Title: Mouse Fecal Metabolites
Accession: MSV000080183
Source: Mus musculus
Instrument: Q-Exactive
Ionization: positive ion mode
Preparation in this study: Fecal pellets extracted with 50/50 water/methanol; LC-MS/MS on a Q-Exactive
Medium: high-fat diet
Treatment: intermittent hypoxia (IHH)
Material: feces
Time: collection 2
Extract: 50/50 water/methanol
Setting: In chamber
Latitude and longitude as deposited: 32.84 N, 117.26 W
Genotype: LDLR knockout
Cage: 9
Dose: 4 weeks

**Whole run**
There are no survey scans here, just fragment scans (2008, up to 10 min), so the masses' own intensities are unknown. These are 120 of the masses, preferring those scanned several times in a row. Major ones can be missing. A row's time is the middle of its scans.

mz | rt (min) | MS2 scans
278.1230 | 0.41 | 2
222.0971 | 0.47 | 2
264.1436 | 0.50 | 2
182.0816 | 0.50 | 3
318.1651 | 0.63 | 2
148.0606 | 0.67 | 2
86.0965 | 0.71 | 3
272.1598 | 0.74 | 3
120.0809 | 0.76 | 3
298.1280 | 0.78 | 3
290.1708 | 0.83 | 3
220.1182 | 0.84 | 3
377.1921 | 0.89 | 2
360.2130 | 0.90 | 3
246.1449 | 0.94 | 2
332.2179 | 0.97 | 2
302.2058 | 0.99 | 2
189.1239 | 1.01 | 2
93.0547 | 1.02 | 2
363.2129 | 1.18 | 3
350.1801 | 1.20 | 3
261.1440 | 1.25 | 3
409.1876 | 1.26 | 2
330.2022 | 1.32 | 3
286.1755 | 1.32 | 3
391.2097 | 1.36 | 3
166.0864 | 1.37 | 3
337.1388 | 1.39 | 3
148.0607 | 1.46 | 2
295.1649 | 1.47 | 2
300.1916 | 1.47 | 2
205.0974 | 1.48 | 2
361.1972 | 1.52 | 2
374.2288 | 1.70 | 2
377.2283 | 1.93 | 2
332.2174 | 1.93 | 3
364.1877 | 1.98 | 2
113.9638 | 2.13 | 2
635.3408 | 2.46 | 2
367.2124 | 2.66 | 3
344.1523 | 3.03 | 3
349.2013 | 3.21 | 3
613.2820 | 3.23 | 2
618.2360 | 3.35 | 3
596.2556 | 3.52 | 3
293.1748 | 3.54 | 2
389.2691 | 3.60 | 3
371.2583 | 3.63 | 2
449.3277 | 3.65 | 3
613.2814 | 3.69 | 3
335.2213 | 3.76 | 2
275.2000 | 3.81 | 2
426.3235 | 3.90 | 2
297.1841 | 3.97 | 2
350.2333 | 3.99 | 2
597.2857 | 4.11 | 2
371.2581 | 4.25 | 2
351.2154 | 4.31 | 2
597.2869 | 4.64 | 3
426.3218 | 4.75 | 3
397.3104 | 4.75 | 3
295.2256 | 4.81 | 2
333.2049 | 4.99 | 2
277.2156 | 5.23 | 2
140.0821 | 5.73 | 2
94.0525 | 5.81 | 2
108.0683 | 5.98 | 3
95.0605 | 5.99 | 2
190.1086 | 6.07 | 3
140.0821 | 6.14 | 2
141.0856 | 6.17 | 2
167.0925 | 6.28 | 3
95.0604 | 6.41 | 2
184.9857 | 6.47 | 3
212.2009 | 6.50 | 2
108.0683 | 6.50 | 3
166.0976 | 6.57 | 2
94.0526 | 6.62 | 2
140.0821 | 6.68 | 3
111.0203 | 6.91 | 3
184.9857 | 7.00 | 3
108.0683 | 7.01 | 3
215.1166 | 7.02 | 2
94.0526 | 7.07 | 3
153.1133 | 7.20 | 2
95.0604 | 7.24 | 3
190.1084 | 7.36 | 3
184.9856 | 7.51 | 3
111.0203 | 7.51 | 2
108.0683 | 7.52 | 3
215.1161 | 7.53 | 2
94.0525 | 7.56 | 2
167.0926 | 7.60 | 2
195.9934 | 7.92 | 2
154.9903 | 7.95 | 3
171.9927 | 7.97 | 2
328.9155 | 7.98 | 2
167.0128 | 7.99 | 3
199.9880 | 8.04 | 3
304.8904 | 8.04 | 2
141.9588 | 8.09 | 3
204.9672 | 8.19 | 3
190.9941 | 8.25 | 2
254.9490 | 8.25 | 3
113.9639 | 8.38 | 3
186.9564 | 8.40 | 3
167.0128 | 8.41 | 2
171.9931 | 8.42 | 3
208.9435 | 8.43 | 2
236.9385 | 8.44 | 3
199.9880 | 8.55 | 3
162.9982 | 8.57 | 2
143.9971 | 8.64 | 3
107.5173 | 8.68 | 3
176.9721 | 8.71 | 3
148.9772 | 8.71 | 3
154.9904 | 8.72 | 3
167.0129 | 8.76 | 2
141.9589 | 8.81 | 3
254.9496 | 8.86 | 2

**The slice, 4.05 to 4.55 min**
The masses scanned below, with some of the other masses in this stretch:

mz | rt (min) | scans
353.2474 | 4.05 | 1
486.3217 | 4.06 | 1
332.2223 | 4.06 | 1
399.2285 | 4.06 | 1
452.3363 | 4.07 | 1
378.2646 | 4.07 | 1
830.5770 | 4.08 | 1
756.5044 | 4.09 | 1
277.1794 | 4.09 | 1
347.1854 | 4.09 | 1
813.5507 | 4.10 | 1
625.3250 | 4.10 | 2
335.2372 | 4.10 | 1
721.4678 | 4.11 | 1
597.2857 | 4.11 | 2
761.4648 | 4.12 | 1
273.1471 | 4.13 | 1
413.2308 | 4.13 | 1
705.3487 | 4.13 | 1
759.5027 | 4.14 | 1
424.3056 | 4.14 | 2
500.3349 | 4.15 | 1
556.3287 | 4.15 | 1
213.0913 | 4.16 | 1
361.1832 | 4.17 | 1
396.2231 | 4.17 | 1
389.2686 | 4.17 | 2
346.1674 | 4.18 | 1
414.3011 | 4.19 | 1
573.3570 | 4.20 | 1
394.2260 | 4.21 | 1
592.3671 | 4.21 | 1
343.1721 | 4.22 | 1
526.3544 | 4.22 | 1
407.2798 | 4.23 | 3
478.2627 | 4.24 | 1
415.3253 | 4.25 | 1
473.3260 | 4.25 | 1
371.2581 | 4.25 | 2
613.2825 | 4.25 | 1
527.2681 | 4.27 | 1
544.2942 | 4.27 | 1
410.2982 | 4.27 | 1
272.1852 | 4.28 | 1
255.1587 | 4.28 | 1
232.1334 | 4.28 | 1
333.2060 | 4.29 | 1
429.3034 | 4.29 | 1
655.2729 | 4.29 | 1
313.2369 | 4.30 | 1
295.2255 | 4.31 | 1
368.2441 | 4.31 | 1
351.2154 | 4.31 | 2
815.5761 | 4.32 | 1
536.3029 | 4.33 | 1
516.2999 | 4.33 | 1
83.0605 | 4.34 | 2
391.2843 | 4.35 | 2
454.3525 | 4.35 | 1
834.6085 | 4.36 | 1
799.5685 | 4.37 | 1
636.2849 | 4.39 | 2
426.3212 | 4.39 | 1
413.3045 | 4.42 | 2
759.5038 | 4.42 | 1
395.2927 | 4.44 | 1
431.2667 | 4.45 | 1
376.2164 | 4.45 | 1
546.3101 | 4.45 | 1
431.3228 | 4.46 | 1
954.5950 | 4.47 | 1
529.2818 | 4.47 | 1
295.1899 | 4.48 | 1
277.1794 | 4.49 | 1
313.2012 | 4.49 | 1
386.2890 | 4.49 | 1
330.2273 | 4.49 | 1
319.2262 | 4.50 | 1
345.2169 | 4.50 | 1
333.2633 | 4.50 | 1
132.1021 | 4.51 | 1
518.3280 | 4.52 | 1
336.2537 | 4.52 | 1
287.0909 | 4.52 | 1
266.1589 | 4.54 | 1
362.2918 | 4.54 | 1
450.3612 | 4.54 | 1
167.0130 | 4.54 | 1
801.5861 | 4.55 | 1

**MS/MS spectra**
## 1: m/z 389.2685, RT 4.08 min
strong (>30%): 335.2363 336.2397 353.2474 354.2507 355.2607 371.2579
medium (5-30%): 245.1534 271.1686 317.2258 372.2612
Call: [M+H-H2O]+ of C24H38O5; best candidate, uncertain: 7-Ketodeoxycholic acid, CC(CCC(=O)O)C1CCC2C3C(=O)CC4CC(O)CCC4(C)C3CC(O)C12C.
Annotated peaks: 245.1534 = C16H21O2+; 271.1686 = C18H23O2+; 317.2258 = C24H29+; 335.2363 = C24H31O+; 353.2474 = C24H33O2+; 371.2579 = C24H35O3+
Structure candidates, most likely first: 0.65 7-Ketodeoxycholic acid, CC(CCC(=O)O)C1CCC2C3C(=O)CC4CC(O)CCC4(C)C3CC(O)C12C as [M+H-H2O]+; 0.08 3,12-Diketocholanic acid, CC(CCC(=O)O)C1CCC2C3CCC4CC(=O)CCC4(C)C3CC(=O)C12C as [M+H]+; 0.27 other

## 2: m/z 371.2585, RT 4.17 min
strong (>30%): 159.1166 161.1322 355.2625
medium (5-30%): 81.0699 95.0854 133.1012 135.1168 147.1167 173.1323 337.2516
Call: Comes out with scan 1, and together they fit one molecule, C24H38O5, as [M+H-H2O]+ there and [M+H-2H2O]+ here. So this ion is probably C24H35O3+.
Annotated peaks: 81.0699 = C6H9+; 95.0854 = C7H11+; 133.1012 = C10H13+; 135.1168 = C10H15+; 147.1167 = C11H15+; 159.1166 = C12H15+; 161.1322 = C12H17+; 173.1323 = C13H17+

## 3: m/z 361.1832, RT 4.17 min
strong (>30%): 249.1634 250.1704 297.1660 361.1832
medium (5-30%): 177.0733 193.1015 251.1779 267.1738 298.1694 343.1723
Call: Neutral losses: H2O to 343.1723, CH2O2 + H2O to 297.1660. Formula candidates: C21H29O3S+ 0.48. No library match.

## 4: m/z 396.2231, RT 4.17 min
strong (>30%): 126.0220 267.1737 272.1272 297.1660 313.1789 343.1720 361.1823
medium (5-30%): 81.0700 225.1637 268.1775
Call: Small ions: 81.0700 C6H9+. Formula candidates: C21H34NO4S+ 0.11. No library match.

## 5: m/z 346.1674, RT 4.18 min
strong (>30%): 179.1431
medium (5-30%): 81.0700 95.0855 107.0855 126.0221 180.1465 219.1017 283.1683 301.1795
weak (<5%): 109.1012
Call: Ion C16H28NO5S+, likely [M+H]+ of C16H27NO5S; structure open.
Annotated peaks: 81.0700 = C6H9+; 95.0855 = C7H11+; 107.0855 = C8H11+; 109.1012 = C8H13+; 126.0221 = C2H8NO3S+; 179.1431 = C12H19O+; 219.1017 = C13H15O3+
Structure candidates for C16H27NO5S [M+H]+, most likely first: 0.21 CCCCCc1oc(CCC(=O)NCCS(=O)(=O)O)c(C)c1C (in silico); 0.79 other

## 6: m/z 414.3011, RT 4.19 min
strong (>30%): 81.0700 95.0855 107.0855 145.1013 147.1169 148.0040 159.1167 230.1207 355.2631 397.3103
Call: Composition C26H40NO3+; not identified further. Likely class: Steroids and steroid derivatives.
Annotated peaks: 81.0700 = C6H9+; 95.0855 = C7H11+; 107.0855 = C8H11+; 145.1013 = C11H13+; 147.1169 = C11H15+; 159.1167 = C12H15+; 355.2631 = C24H35O2+

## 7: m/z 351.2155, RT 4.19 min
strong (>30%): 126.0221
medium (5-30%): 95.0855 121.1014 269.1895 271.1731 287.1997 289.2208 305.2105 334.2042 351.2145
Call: Composition C20H31O5+; not identified further. Much of the strong signal is not assigned to this ion.

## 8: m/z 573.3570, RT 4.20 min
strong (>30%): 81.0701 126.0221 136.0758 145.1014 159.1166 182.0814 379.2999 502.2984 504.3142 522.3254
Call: Ion C29H53N2O7S+, likely [M+NH4]+ of C29H49NO7S; structure open. Likely class: Steroids and steroid derivatives. A better scan would help confirm this.
Annotated peaks: 81.0701 = C6H9+; 126.0221 = C2H8NO3S+; 136.0758 = C8H10NO+; 145.1014 = C11H13+; 159.1166 = C12H15+; 182.0814 = C9H12NO3+; 502.2984 = C29H44NO4S+

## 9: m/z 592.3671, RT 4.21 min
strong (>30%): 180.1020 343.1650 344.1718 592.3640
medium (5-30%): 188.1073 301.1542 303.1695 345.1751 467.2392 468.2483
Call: No formula scored well. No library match.

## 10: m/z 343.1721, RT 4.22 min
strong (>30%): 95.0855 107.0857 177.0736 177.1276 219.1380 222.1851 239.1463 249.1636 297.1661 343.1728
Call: Neutral losses: CH2O2 to 297.1661. Small ions: 107.0857 C8H11+, 95.0855 C7H11+. No formula scored well. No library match.

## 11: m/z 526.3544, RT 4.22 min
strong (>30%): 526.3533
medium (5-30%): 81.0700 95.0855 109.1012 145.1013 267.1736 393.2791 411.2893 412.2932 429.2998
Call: Small ions: 145.1013 C11H13+, 109.1012 C8H13+, 95.0855 C7H11+, 81.0700 C6H9+. No formula scored well. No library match.

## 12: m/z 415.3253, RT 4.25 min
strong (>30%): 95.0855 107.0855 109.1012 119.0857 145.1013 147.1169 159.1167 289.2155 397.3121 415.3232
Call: Small ions: 159.1167 C12H15+, 147.1169 C11H15+, 145.1013 C11H13+, 119.0857 C9H11+, 109.1012 C8H13+, 107.0855 C8H11+, 95.0855 C7H11+. No formula scored well. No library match.

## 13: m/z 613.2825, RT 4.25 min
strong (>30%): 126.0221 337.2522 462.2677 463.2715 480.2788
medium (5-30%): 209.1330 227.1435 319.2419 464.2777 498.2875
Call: Tentatively 3-Sulfocholyltaurine, CC(CCC(=O)NCCS(=O)(=O)O)C1CCC2C3C(O)CC4CC(OS(=O)(=O)O)CCC4(C)C3CC(O)C12C or a related isomer (C26H45NO10S2, [M+NH4]+).
Annotated peaks: 126.0221 = C2H8NO3S+; 227.1435 = C16H19O+
Structure candidates for C26H45NO10S2 [M+NH4]+, most likely first: 0.28 3-Sulfocholyltaurine, CC(CCC(=O)NCCS(=O)(=O)O)C1CCC2C3C(O)CC4CC(OS(=O)(=O)O)CCC4(C)C3CC(O)C12C; 0.14 CC(CCC(=O)NCCS(=O)(=O)O)C1CCC2C3C(OS(=O)(=O)O)CC4CC(O)CCC4(C)C3CC(O)C12C; 0.03 CC(CCC(=O)NCCS(=O)(=O)O)C1CCC2C3C(O)CC4CC(O)CCC4(C)C3CC(OS(=O)(=O)O)C12C (in silico); 0.55 other

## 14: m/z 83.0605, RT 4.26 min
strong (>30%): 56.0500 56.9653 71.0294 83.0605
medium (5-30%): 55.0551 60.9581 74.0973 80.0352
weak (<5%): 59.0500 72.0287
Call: Composition C4H7N2+; not identified further. A better scan would help confirm this.

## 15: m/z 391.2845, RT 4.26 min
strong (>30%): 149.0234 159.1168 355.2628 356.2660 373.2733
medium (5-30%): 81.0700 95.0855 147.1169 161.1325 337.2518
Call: [M+H-H2O]+ of C24H40O5; probably cholic acid, CC(CCC(=O)O)C1CCC2C3C(O)CC4CC(O)CCC4(C)C3CC(O)C12C or a near isomer.
Annotated peaks: 81.0700 = C6H9+; 95.0855 = C7H11+; 147.1169 = C11H15+; 149.0234 = C8H5O3+; 159.1168 = C12H15+; 161.1325 = C12H17+; 337.2518 = C24H33O+; 355.2628 = C24H35O2+; 373.2733 = C24H37O3+
Structure candidates, most likely first: 0.34 cholic acid, CC(CCC(=O)O)C1CCC2C3C(O)CC4CC(O)CCC4(C)C3CC(O)C12C as [M+H-H2O]+; 0.04 CC(CCC(=O)O)C1CCC2C3CCC4CC(O)CCC4(C)C34OC4CC12C as [M+H]+; 0.04 3beta-Hydroxy-11-oxo-5beta-cholan-24-oic Acid, CC(CCC(=O)O)C1CCC2C3CCC4CC(O)CCC4(C)C3C(=O)CC12C as [M+H]+; 0.04 CC(CCC(=O)O)C1CCC2C3C(O)CC4CC(O)CCC4(C)C3C(O)CC12C as [M+H-H2O]+; 0.04 3alpha,12alpha,15alpha-Trihydroxy-5beta-cholan-24-oic Acid, CC(CCC(=O)O)C1CC(O)C2C3CCC4CC(O)CCC4(C)C3CC(O)C12C as [M+H-H2O]+; 0.50 other

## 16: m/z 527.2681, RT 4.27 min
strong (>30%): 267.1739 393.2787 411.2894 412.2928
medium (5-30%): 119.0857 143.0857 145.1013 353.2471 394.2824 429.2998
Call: Ion C27H43O8S+, likely [M+H]+ of C27H42O8S; structure open.
Annotated peaks: 119.0857 = C9H11+; 143.0857 = C11H11+; 145.1013 = C11H13+; 267.1739 = C19H23O+; 353.2471 = C24H33O2+; 429.2998 = C27H41O4+

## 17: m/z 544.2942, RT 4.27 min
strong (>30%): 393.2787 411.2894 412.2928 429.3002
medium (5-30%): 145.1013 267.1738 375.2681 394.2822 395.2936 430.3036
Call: Elutes with scan 16, and the two masses fit one molecule, C27H42O8S, as [M+H]+ there and [M+NH4]+ here. That would make the ion C27H46NO8S+.

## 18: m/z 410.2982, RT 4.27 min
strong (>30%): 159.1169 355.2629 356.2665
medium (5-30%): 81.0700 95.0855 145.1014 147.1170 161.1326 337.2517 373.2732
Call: [M+H]+ of C24H40O5; probably Muricholic acid, CC(CCC(=O)O)C1CCC2C3C(O)C(O)C4CC(O)CCC4(C)C3CCC12C or a near isomer. Likely class: Steroids and steroid derivatives. The selected precursor is its M+1 isotope peak.

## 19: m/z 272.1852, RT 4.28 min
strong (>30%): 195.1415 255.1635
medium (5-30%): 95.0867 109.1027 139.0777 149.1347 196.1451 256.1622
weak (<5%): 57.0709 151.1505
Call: Ion formula probably C14H26NO4+. A better scan would help confirm this. Much of the strong signal is not assigned to this ion.

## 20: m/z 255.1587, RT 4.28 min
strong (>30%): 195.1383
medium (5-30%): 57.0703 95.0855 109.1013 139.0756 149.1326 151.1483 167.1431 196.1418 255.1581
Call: Ion C14H23O4+, likely [M+H]+ of C14H22O4; structure open.
Annotated peaks: 57.0703 = C4H9+; 95.0855 = C7H11+; 109.1013 = C8H13+; 139.0756 = C8H11O2+; 149.1326 = C11H17+; 151.1483 = C11H19+; 167.1431 = C11H19O+; 195.1383 = C12H19O2+; 255.1581 = C14H23O4+ (precursor)

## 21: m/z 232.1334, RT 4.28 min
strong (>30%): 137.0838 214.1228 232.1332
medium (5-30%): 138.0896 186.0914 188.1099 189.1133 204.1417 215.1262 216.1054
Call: Ion C14H18NO2+, likely [M+H]+ of C14H17NO2; structure open. A better scan would help confirm this.
Annotated peaks: 137.0838 = C8H11NO+•; 186.0914 = C12H12NO+; 214.1228 = C14H16NO+; 232.1332 = C14H18NO2+ (precursor)

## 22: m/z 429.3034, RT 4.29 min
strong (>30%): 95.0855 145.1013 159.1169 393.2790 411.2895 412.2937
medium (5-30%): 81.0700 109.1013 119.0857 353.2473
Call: Small ions: 159.1169 C12H15+, 145.1013 C11H13+, 119.0857 C9H11+, 109.1013 C8H13+, 95.0855 C7H11+, 81.0700 C6H9+. No formula scored well. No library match.

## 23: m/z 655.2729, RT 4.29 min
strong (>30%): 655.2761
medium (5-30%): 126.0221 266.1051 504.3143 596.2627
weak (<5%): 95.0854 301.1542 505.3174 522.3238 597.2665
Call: Small ions: 95.0854 C7H11+. No formula scored well. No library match.

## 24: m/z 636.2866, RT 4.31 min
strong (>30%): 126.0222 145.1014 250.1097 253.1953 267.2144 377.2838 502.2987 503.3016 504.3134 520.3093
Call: Ion formula probably C29H50NO10S2+. A better scan would help confirm this.
Annotated peaks: 126.0222 = C2H8NO3S+; 145.1014 = C11H13+; 250.1097 = C10H20NO4S+; 253.1953 = C19H25+; 267.2144 = C17H31S+; 377.2838 = C27H37O+

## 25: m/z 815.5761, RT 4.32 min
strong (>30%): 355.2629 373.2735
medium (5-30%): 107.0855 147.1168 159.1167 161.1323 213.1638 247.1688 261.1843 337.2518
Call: Small ions: 161.1323 C12H17+, 159.1167 C12H15+, 147.1168 C11H15+, 107.0855 C8H11+. No formula scored well. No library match.

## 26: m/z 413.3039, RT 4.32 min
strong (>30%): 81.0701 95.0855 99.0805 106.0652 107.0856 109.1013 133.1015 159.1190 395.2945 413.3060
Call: Ion C27H41O3+, likely [M+H-2H2O]+ of C27H44O5; structure open.
Annotated peaks: 81.0701 = C6H9+; 95.0855 = C7H11+; 99.0805 = C6H11O+; 107.0856 = C8H11+; 109.1013 = C8H13+; 133.1015 = C10H13+; 395.2945 = C27H39O2+; 413.3060 = C27H41O3+ (precursor)
Structure candidates, most likely first: 0.19 Calcipotriol, C=C1C(=CC=C2CCCC3(C)C2CCC3C(C)C=CC(O)C2CC2)CC(O)CC1O as [M+H]+; 0.08 7beta,12alpha-Dihydroxy-3-oxo-5beta-cholestan-26-oic acid, CC(CCCC(C)C1CCC2C3C(O)CC4CC(=O)CCC4(C)C3CC(O)C12C)C(=O)O as [M+H-2H2O]+; 0.73 other

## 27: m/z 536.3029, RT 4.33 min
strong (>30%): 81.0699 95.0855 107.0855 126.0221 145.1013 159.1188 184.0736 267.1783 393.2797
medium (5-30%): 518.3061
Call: Small ions: 145.1013 C11H13+, 107.0855 C8H11+, 95.0855 C7H11+, 81.0699 C6H9+. No formula scored well. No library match. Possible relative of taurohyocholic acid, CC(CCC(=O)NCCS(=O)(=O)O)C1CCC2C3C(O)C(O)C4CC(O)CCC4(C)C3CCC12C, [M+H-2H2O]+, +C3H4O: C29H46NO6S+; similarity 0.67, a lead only.

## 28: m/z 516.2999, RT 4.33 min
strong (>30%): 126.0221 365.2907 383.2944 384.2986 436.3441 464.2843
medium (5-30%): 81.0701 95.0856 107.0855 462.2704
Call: Ion C26H46NO7S+, likely [M+H]+ of C26H45NO7S; structure open.
Annotated peaks: 81.0701 = C6H9+; 95.0856 = C7H11+; 107.0855 = C8H11+; 126.0221 = C2H8NO3S+; 365.2907 = C19H41O6+; 436.3441 = C26H46NO4+; 462.2704 = C26H40NO4S+

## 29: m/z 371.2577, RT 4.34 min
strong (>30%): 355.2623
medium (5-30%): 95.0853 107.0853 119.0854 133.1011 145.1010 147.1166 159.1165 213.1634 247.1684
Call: This mass peaks at the same time as that of scan 1, and the two masses fit one molecule, C24H38O5, as [M+H-H2O]+ there and [M+H-2H2O]+ here. So this ion is probably C24H35O3+.
Annotated peaks: 95.0853 = C7H11+; 107.0853 = C8H11+; 119.0854 = C9H11+; 133.1011 = C10H13+; 145.1010 = C11H13+; 147.1166 = C11H15+; 159.1165 = C12H15+; 213.1634 = C16H21+; 247.1684 = C16H23O2+

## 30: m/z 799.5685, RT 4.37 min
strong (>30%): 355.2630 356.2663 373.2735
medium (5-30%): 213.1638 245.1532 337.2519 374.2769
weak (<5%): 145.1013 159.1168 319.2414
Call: Ion formula probably C48H79O9+. Another ion of the same compound would help confirm this.
Annotated peaks: 145.1013 = C11H13+; 159.1168 = C12H15+; 213.1638 = C16H21+; 245.1532 = C16H21O2+; 319.2414 = C24H31+; 337.2519 = C24H33O+; 355.2630 = C24H35O2+; 373.2735 = C24H37O3+

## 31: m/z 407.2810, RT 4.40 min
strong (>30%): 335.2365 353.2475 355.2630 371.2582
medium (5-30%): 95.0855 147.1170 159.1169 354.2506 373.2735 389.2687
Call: This mass peaks at the same time as that of scan 1, and the two masses fit one molecule, C24H38O5, as [M+H-H2O]+ there and [M+H]+ here. So this ion is probably C24H39O5+.
Annotated peaks: 95.0855 = C7H11+; 147.1170 = C11H15+; 159.1169 = C12H15+; 335.2365 = C24H31O+; 353.2475 = C24H33O2+; 371.2582 = C24H35O3+; 389.2687 = C24H37O4+

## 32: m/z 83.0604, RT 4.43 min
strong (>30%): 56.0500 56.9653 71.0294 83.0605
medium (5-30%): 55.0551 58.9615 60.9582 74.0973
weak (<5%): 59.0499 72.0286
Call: [M+H]+ of C4H6N2; best candidate, uncertain: Fomepizole, Cc1cn[nH]c1.

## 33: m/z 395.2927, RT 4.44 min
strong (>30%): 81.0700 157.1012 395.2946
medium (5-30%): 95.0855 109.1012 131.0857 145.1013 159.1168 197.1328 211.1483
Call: Ion formula probably C27H39O2+. A better scan would help confirm this.
Annotated peaks: 81.0700 = C6H9+; 95.0855 = C7H11+; 109.1012 = C8H13+; 131.0857 = C10H11+; 145.1013 = C11H13+; 157.1012 = C12H13+; 159.1168 = C12H15+; 197.1328 = C15H17+; 211.1483 = C16H19+; 395.2946 = C27H39O2+ (precursor)

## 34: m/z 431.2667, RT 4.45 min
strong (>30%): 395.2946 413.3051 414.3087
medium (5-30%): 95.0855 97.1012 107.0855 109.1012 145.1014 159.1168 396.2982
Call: Small ions: 159.1168 C12H15+, 145.1014 C11H13+, 109.1012 C8H13+, 107.0855 C8H11+, 97.1012 C7H13+, 95.0855 C7H11+. No formula scored well. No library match.

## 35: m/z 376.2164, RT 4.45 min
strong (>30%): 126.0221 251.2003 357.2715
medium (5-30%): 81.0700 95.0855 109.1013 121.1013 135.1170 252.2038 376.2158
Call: Small ions: 135.1170 C10H15+, 121.1013 C9H13+, 109.1013 C8H13+, 95.0855 C7H11+, 81.0700 C6H9+. No formula scored well. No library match.

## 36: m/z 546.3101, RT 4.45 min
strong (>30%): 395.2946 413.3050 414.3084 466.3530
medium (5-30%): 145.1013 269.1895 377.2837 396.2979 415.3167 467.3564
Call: Ion formula probably C27H48NO8S+. A better scan would help confirm this.

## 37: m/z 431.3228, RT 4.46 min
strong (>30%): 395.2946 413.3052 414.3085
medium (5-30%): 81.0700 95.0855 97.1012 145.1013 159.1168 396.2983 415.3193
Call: Small ions: 159.1168 C12H15+, 145.1013 C11H13+, 97.1012 C7H13+, 95.0855 C7H11+, 81.0700 C6H9+. No formula scored well. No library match.

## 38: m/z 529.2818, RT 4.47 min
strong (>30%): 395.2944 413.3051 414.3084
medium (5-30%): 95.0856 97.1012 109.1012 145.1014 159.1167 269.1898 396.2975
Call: Composition C27H45O8S+; not identified further. Another ion of the same compound would help confirm this.

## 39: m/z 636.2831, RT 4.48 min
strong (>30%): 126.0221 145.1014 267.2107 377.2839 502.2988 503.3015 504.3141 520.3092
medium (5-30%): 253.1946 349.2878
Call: Small ions: 145.1014 C11H13+. No formula scored well. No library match.

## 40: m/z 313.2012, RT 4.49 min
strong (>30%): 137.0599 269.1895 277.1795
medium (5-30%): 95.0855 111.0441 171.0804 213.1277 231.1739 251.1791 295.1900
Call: Ion formula probably C17H29O5+.
Annotated peaks: 95.0855 = C7H11+; 111.0441 = C6H7O2+; 137.0599 = C8H9O2+; 171.0804 = C12H11O+; 213.1277 = C15H17O+; 231.1739 = C16H23O+; 277.1795 = C17H25O3+; 295.1900 = C17H27O4+

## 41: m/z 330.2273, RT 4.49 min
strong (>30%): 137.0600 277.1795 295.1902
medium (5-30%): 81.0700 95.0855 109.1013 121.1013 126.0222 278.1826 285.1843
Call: Ion C17H32NO5+, likely [M+NH4]+ of C17H28O5; structure open.
Annotated peaks: 81.0700 = C6H9+; 95.0855 = C7H11+; 109.1013 = C8H13+; 121.1013 = C9H13+; 137.0600 = C8H9O2+; 277.1795 = C17H25O3+; 295.1902 = C17H27O4+
Structure candidates for C17H28O5 [M+NH4]+, most likely first: 0.19 11-(2-hydroxy-3,4-dimethyl-5-oxofuran-2-yl)undecanoic acid, CC1=C(C)C(O)(CCCCCCCCCCC(=O)O)OC1=O; 0.81 other

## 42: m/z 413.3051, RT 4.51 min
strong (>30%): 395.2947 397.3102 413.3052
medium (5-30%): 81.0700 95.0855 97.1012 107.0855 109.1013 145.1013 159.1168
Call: Composition C27H41O3+; not identified further. Likely class: Steroids and steroid derivatives.
Annotated peaks: 81.0700 = C6H9+; 95.0855 = C7H11+; 97.1012 = C7H13+; 107.0855 = C8H11+; 109.1013 = C8H13+; 145.1013 = C11H13+; 159.1168 = C12H15+; 395.2947 = C27H39O2+; 413.3052 = C27H41O3+ (precursor)

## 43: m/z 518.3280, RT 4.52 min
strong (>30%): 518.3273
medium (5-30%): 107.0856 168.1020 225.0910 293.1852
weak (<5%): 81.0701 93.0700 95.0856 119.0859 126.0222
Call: Ion formula probably C30H48NO4S+. A better scan would help confirm this.
Annotated peaks: 81.0701 = C6H9+; 93.0700 = C7H9+; 95.0856 = C7H11+; 107.0856 = C8H11+; 119.0859 = C9H11+; 126.0222 = C2H8NO3S+; 168.1020 = C9H14NO2+; 225.0910 = C15H13O2+; 518.3273 = C30H48NO4S+ (precursor)

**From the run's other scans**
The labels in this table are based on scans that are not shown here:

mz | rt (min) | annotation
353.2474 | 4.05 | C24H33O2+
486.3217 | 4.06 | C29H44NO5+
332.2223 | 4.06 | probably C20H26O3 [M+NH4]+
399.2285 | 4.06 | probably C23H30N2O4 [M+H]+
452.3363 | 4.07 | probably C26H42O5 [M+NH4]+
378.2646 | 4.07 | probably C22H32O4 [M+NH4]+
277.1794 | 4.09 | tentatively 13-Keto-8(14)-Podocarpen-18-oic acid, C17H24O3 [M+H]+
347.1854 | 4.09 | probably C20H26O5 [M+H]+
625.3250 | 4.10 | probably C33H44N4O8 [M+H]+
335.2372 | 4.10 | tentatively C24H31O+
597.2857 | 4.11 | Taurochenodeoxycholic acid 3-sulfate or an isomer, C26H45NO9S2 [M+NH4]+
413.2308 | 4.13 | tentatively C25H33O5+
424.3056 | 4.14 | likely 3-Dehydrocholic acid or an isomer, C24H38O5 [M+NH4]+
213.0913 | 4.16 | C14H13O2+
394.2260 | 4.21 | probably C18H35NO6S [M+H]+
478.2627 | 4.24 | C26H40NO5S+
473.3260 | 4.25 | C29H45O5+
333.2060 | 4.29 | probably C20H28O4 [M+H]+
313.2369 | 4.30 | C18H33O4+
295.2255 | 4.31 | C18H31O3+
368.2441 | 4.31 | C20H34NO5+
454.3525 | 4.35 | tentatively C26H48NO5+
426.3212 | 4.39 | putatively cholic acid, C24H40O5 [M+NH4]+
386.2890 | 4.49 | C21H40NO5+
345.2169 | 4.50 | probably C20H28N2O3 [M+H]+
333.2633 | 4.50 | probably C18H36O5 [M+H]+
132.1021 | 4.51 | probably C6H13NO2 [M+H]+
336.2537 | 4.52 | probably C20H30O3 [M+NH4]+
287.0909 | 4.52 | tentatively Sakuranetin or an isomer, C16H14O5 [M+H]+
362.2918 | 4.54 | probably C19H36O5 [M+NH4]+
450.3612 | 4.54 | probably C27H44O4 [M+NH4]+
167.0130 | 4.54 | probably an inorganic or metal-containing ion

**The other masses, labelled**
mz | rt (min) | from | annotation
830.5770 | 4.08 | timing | probably [2M+NH4]+ of the molecule that gives 424.3056 (likely 3-Dehydrocholic acid or an isomer)
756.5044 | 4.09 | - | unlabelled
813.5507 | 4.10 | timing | probably [2M+H]+ of the molecule that gives 424.3056 (likely 3-Dehydrocholic acid or an isomer)
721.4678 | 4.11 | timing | probably [2M+H]+ of the molecule that gives 378.2646 (C22H32O4)
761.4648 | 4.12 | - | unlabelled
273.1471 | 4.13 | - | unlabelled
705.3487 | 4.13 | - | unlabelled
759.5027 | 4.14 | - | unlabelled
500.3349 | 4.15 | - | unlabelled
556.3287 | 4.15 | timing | probably [M+H]+ of the molecule that gives 573.3570 (C29H49NO7S)
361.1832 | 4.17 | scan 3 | unlabelled
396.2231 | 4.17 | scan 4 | unlabelled
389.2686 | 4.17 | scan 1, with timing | tentatively 7-Ketodeoxycholic acid, C24H38O5 [M+H-H2O]+, though it may just be [M+H-H2O]+ of the molecule that gives 424.3056 (likely 3-Dehydrocholic acid or an isomer)
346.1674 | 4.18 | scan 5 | probably C16H27NO5S [M+H]+
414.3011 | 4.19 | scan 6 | C26H40NO3+
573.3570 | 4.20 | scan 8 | probably C29H49NO7S [M+NH4]+
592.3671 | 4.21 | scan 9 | unlabelled
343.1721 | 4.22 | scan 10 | unlabelled
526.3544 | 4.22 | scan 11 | unlabelled
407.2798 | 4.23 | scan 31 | C24H39O5+
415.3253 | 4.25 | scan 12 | unlabelled
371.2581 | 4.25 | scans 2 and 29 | C24H35O3+
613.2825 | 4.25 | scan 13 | tentatively 3-Sulfocholyltaurine or an isomer, C26H45NO10S2 [M+NH4]+
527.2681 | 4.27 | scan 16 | probably C27H42O8S [M+H]+
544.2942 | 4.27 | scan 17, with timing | probably [M+NH4]+ of the molecule that gives 527.2681 (C27H42O8S)
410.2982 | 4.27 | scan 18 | perhaps an isotope peak of C24H41O5+
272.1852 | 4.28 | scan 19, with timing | probably [M+NH4]+ of the molecule that gives 255.1587 (C14H22O4)
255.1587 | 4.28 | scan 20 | probably C14H22O4 [M+H]+
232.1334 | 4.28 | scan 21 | probably C14H17NO2 [M+H]+
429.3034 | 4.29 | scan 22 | unlabelled
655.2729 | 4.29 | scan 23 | unlabelled
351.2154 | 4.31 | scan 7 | probably C20H31O5+ (the spectrum may be mixed)
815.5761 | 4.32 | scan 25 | unlabelled
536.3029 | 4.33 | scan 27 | unlabelled
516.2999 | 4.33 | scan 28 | probably C26H45NO7S [M+H]+
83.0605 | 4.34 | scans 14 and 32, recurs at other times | tentatively Fomepizole, C4H6N2 [M+H]+ (perhaps background, or a peak's tail)
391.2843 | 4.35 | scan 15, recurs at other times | likely cholic acid or an isomer, C24H40O5 [M+H-H2O]+ (perhaps background, or a peak's tail)
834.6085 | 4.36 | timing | probably [2M+NH4]+ of the molecule that gives 426.3212 (putatively cholic acid)
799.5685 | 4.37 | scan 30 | tentatively C48H79O9+
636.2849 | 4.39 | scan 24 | tentatively C29H50NO10S2+
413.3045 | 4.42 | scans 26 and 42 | probably C27H44O5 [M+H-2H2O]+
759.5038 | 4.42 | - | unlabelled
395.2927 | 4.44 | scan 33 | tentatively C27H39O2+
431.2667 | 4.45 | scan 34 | unlabelled
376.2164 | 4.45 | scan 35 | unlabelled
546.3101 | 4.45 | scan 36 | tentatively C27H48NO8S+
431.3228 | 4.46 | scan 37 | unlabelled
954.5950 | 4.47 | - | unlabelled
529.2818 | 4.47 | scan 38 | probably C27H45O8S+
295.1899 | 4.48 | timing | probably [M+H-H2O]+ of the molecule that gives 330.2273 (C17H28O5)
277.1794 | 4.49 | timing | probably [M+H-2H2O]+ of the molecule that gives 330.2273 (C17H28O5)
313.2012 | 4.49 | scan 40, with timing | probably [M+H]+ of the molecule that gives 330.2273 (C17H28O5)
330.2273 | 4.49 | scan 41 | probably C17H28O5 [M+NH4]+
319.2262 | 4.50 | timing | probably [M+H]+ of the molecule that gives 336.2537 (C20H30O3)
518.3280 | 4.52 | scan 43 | tentatively C30H48NO4S+
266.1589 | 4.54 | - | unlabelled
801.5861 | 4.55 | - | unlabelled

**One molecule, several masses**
- At 4.07 min, 2 masses probably come from one molecule, C22H32O4: 378.2646 [M+NH4]+ and 721.4678 [2M+H]+.
- At 4.14 min, 3 masses probably come from one molecule, likely 3-Dehydrocholic acid or an isomer (C24H38O5): 424.3056 [M+NH4]+, 813.5507 [2M+H]+ and 830.5770 [2M+NH4]+.
- At 4.20 min, 2 masses probably come from one molecule, C29H49NO7S: 573.3570 [M+NH4]+ and 556.3287 [M+H]+.
- At 4.27 min, 2 masses probably come from one molecule, C27H42O8S: 527.2681 [M+H]+ and 544.2942 [M+NH4]+.
- At 4.28 min, 2 masses probably come from one molecule, C14H22O4: 255.1587 [M+H]+ and 272.1852 [M+NH4]+.
- At 4.39 min, 2 masses probably come from one molecule, putatively cholic acid (C24H40O5): 426.3212 [M+NH4]+ and 834.6085 [2M+NH4]+.
- At 4.49 min, 4 masses probably come from one molecule, C17H28O5: 330.2273 [M+NH4]+, 313.2012 [M+H]+, 295.1899 [M+H-H2O]+ and 277.1794 [M+H-2H2O]+.
- At 4.52 min, 2 masses probably come from one molecule, C20H30O3: 336.2537 [M+NH4]+ and 319.2262 [M+H]+.